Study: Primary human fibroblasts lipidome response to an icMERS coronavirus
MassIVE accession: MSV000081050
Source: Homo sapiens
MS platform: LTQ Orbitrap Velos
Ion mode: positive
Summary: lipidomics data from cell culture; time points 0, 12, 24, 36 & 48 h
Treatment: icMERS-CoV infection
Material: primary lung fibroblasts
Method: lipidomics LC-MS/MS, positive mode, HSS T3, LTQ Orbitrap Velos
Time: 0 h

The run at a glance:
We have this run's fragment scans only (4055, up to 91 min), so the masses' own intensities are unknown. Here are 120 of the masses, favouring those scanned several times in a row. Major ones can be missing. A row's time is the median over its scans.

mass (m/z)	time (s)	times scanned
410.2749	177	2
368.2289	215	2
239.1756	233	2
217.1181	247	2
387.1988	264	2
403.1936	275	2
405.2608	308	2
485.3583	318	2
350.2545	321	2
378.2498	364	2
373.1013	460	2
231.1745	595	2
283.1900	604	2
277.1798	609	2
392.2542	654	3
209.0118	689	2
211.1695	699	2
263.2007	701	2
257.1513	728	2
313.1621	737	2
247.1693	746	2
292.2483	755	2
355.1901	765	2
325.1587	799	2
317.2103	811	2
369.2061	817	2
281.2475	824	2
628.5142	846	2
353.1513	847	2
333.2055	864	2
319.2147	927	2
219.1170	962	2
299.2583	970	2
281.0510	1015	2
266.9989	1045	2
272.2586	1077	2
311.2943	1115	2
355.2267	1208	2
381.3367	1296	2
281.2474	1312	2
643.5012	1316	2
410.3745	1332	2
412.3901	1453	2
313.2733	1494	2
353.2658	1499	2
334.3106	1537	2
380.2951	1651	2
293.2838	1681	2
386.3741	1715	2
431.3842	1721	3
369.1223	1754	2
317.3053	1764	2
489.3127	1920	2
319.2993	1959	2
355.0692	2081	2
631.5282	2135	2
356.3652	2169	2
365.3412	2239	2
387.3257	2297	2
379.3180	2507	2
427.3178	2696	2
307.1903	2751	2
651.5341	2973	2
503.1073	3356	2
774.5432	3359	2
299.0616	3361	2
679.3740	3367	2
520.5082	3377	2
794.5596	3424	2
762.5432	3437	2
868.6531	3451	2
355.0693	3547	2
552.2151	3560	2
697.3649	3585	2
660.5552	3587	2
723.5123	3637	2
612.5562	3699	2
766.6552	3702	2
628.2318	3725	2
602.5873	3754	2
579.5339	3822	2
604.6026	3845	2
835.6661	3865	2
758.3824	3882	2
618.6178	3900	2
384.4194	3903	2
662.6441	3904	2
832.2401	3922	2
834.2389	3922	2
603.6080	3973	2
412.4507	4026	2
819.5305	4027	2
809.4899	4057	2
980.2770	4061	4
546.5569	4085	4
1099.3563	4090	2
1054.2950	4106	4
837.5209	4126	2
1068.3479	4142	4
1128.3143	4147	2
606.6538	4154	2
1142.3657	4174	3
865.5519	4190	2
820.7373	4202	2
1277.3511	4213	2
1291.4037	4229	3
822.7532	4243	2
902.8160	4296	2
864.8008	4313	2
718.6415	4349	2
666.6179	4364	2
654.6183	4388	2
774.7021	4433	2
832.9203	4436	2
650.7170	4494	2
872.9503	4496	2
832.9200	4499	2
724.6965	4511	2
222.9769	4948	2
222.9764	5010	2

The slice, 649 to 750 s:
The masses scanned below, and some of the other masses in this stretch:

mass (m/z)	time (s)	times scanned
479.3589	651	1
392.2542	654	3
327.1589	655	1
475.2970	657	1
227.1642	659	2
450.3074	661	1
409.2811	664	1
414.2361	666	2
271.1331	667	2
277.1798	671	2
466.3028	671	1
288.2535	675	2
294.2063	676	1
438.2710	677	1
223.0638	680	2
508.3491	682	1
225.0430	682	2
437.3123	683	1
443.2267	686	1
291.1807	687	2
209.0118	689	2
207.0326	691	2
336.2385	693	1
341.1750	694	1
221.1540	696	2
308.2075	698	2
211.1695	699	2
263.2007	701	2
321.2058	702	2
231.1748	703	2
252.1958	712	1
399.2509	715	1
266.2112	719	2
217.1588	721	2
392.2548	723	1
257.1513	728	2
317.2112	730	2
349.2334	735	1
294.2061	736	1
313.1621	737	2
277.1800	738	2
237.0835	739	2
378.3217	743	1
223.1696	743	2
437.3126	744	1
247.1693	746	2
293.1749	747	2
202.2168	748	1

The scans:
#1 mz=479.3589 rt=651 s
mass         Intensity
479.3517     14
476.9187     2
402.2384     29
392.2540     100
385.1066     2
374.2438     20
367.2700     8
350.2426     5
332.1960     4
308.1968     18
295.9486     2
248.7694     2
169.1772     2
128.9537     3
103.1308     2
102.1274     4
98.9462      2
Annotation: Ranked ion formulas (unconfirmed): C26H47N4O4+, score 0.32.

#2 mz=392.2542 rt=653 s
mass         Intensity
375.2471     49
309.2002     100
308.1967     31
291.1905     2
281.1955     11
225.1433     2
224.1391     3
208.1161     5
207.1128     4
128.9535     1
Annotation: Composition C21H34N3O4+; not identified further. A better scan would help confirm this. Much of the strong signal is not assigned to this ion.

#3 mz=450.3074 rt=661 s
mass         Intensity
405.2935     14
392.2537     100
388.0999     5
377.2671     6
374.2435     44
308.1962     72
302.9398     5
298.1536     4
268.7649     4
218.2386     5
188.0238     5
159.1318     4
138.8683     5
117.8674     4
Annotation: Not annotated.

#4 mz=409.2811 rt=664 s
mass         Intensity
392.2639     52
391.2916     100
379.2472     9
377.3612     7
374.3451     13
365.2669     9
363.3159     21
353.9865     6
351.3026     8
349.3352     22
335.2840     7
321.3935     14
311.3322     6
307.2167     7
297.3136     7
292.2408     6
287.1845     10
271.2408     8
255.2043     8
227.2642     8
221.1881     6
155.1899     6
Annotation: Tentative composition C21H37N4O4+. Another ion of the same compound would help confirm this. Much of the strong signal is not assigned to this ion.

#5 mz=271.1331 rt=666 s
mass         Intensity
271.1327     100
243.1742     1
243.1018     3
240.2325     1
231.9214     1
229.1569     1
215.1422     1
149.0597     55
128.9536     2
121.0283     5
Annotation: Likely bis(4-ethoxyphenyl)methanone, CCOc1ccc(C(=O)c2ccc(OCC)cc2)cc1 (C17H18O3, [M+H]+). (p = 0.75). Likely class: Benzene and substituted derivatives.
Candidates for C17H18O3 [M+H]+, with the chance of each: bis(4-ethoxyphenyl)methanone, CCOc1ccc(C(=O)c2ccc(OCC)cc2)cc1 75%; bis(3-ethyl-4-hydroxyphenyl)methanone, CCc1cc(C(=O)c2ccc(O)c(CC)c2)ccc1O 3%; not listed 22%
Peak formulas, by exact mass: 121.0283 C7H5O2+; 149.0597 C9H9O2+; 243.1018 C15H15O3+; 271.1327 C17H19O3+ (precursor)

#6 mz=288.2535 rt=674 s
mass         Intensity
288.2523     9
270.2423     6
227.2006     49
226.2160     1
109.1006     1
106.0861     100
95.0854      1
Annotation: Tentatively Lauryl diethanolamide, CCCCCCCCCCCC(=O)N(CCO)CCO or a related isomer (C16H33NO3, [M+H]+). (p = 0.67). Likely class: Fatty Acyls.
Peak formulas, by exact mass: 106.0861 C4H12NO2+; 227.2006 C14H27O2+; 270.2423 C16H32NO2+; 288.2523 C16H34NO3+ (precursor)

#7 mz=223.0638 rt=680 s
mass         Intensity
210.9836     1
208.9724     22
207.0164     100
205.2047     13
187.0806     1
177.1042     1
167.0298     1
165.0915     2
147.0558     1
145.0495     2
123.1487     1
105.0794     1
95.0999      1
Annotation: Reads as siloxane background ion. A better scan would help confirm this. (p = 0.93)

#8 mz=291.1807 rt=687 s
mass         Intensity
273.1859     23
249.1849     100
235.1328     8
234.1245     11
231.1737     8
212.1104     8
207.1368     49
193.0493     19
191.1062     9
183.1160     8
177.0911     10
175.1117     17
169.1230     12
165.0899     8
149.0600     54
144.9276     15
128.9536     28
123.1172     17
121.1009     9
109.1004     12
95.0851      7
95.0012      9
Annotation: Tentative composition C14H27O6+. Another ion of the same compound would help confirm this.

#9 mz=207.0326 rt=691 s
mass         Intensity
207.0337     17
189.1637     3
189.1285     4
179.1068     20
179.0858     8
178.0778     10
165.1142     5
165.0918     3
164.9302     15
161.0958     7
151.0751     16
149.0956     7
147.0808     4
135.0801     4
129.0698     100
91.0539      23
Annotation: Low-mass fragments fit 91.0539 C7H7+. Possible markers: 91.0539 (benzyl or tropylium).

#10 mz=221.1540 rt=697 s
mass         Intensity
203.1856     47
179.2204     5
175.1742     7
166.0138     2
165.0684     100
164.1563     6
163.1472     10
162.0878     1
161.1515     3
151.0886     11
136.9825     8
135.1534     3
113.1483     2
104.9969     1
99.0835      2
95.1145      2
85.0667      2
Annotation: Composition C14H21O2+; not identified further. A better scan would help confirm this. Much of the strong signal is not assigned to this ion.

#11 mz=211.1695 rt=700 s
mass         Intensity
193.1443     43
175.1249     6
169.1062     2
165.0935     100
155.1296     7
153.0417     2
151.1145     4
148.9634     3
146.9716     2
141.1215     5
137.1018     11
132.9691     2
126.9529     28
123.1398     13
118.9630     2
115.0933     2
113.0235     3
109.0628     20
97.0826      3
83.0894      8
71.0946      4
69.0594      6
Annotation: Composition C13H23O2+; not identified further. A better scan would help confirm this. Much of the strong signal is not assigned to this ion.

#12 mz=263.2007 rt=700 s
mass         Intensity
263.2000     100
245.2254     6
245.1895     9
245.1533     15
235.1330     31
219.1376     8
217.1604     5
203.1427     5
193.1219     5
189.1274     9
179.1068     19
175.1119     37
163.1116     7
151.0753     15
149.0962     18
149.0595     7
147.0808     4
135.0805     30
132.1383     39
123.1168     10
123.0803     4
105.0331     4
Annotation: Tentative composition C17H27O2+. (p = 0.89).
Peak formulas, by exact mass: 105.0331 C7H5O+; 123.0803 C8H11O+; 123.1168 C9H15+; 135.0805 C9H11O+; 147.0808 C10H11O+; 149.0595 C9H9O2+; 149.0962 C10H13O+; 151.0753 C9H11O2+; 163.1116 C11H15O+; 175.1119 C12H15O+; 179.1068 C11H15O2+; 189.1274 C13H17O+; 193.1219 C12H17O2+; 203.1427 C14H19O+; 219.1376 C14H19O2+; 245.1895 C17H25O+; 263.2000 C17H27O2+ (precursor)

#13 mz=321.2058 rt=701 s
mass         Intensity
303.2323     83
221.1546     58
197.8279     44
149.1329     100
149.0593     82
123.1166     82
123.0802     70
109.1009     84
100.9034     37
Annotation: C19H29O4+; most likely C19H28O4 as [M+H]+. No structure assigned. (p = 0.70).
Peak formulas, by exact mass: 109.1009 C8H13+; 123.0802 C8H11O+; 123.1166 C9H15+; 149.0593 C9H9O2+; 149.1329 C11H17+

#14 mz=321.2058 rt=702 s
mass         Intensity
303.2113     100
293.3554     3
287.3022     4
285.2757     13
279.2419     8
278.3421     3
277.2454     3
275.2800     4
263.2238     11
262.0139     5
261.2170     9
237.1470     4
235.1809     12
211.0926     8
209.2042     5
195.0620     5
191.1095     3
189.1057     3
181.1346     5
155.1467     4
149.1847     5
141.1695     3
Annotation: Composition C19H29O4+; not identified further. A better scan would help confirm this. Much of the strong signal is not assigned to this ion.

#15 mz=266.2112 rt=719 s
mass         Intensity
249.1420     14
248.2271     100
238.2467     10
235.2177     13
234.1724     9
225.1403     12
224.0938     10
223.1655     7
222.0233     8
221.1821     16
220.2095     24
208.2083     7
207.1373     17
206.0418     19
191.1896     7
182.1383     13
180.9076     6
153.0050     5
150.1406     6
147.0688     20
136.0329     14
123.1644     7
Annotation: Tentative composition C16H28NO2+. Much of the strong signal is not assigned to this ion.

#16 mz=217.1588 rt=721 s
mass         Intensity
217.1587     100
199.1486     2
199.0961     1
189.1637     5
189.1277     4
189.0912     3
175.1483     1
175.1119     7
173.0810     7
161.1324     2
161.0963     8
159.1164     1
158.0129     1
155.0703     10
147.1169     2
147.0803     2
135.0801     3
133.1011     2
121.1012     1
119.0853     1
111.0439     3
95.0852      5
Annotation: Composition C15H21O+; not identified further. (p = 0.97).
Peak formulas, by exact mass: 95.0852 C7H11+; 119.0853 C9H11+; 121.1012 C9H13+; 133.1011 C10H13+; 135.0801 C9H11O+; 147.0803 C10H11O+; 147.1169 C11H15+; 159.1164 C12H15+; 161.0963 C11H13O+; 161.1324 C12H17+; 175.1119 C12H15O+; 175.1483 C13H19+; 189.1277 C13H17O+; 189.1637 C14H21+; 199.1486 C15H19+; 217.1587 C15H21O+ (precursor)

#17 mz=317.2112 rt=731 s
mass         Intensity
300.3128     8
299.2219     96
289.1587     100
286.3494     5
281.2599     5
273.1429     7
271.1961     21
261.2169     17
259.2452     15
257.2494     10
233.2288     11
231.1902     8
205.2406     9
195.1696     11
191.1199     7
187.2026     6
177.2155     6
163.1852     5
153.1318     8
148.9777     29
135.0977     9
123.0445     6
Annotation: Composition C20H29O3+; not identified further. A better scan would help confirm this. Much of the strong signal is not assigned to this ion.

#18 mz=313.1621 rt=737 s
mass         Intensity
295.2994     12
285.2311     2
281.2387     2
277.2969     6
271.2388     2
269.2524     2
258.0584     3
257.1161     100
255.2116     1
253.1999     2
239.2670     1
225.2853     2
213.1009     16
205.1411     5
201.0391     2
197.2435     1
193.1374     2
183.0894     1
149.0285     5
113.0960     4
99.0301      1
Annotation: Tentative composition C14H26NaO6+. A better scan would help confirm this.

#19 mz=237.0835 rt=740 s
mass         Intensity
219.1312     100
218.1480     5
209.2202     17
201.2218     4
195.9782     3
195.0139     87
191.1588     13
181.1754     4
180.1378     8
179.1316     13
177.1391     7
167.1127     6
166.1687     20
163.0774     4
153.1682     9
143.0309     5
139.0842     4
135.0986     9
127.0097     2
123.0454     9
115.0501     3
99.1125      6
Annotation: Reads as inorganic or metal-containing ion. A better scan would help confirm this. (p = 0.91)

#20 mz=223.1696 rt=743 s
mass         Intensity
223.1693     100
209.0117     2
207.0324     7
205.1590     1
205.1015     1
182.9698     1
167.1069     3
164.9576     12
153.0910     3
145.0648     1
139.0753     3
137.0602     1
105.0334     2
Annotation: Tentative composition C14H23O2+.

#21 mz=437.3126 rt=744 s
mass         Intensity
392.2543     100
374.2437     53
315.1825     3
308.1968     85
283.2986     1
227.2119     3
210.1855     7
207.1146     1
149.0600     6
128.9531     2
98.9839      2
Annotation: Tentative composition C23H41N4O4+. (p = 0.54).
Peak formulas, by exact mass: 149.0600 C9H9O2+; 210.1855 C13H24NO+; 308.1968 C16H26N3O3+; 374.2437 C21H32N3O3+; 392.2543 C21H34N3O4+

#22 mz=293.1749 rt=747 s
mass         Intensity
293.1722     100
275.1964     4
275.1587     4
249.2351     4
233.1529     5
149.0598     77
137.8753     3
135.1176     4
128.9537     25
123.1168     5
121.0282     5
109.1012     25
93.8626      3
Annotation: Low-mass fragments fit 123.1168 C9H15+, 109.1012 C8H13+.

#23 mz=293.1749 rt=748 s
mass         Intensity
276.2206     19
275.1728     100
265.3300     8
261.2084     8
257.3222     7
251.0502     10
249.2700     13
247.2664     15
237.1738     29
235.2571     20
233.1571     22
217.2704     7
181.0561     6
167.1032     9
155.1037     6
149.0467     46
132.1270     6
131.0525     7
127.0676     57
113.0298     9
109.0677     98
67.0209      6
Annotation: Composition C17H25O4+; not identified further. A better scan would help confirm this. Much of the strong signal is not assigned to this ion.

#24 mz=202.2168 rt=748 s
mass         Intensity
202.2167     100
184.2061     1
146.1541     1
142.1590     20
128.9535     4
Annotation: C12H28NO+; most likely C12H27NO as [M+H]+. No structure assigned. (p = 0.87).
Peak formulas, by exact mass: 142.1590 C9H20N+; 184.2061 C12H26N+; 202.2167 C12H28NO+ (precursor)

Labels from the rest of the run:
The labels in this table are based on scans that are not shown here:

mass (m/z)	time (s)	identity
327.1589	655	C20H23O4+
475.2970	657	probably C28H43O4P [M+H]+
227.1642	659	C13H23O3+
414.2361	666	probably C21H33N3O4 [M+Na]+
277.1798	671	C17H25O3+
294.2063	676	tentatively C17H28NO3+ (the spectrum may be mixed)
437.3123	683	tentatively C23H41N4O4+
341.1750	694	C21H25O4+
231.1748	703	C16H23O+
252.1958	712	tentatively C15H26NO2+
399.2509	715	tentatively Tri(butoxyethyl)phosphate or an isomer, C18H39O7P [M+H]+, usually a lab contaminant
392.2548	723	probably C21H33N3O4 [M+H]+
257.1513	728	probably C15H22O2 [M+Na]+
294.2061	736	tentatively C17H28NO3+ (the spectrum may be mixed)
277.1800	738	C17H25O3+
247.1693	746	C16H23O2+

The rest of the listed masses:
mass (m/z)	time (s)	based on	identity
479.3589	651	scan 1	unknown
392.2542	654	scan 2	probably C21H34N3O4+ (the spectrum may be mixed)
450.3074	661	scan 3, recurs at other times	unknown (perhaps background, or a peak's tail)
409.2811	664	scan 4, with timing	probably [M+NH4]+ of the molecule that gives 414.2361 (C21H33N3O4)
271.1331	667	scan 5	likely bis(4-ethoxyphenyl)methanone, C17H18O3 [M+H]+
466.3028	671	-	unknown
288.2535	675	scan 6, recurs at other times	tentatively Lauryl diethanolamide or an isomer, C16H33NO3 [M+H]+, usually a lab contaminant (perhaps background, or a peak's tail)
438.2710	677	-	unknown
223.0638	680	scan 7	probably a siloxane background ion
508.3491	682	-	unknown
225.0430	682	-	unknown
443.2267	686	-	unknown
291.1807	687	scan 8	tentatively C14H27O6+
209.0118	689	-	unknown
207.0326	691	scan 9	unknown
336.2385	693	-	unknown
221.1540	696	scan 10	probably C14H21O2+ (the spectrum may be mixed)
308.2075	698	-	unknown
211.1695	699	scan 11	probably C13H23O2+ (the spectrum may be mixed)
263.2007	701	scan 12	tentatively C17H27O2+
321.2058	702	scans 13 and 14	probably C19H28O4 [M+H]+
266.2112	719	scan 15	tentatively C16H28NO2+ (the spectrum may be mixed)
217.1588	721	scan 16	C15H21O+
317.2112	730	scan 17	probably C20H29O3+ (the spectrum may be mixed)
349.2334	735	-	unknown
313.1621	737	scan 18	tentatively C14H26NaO6+
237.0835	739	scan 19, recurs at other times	probably an inorganic or metal-containing ion (perhaps background, or a peak's tail)
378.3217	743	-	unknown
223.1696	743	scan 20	tentatively C14H23O2+
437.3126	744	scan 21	tentatively C23H41N4O4+
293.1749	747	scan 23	probably C17H25O4+ (the spectrum may be mixed)
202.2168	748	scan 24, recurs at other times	probably C12H27NO [M+H]+ (perhaps background, or a peak's tail)

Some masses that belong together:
- At 666 s, 2 masses probably come from one molecule, C21H33N3O4: 414.2361 [M+Na]+ and 409.2811 [M+NH4]+.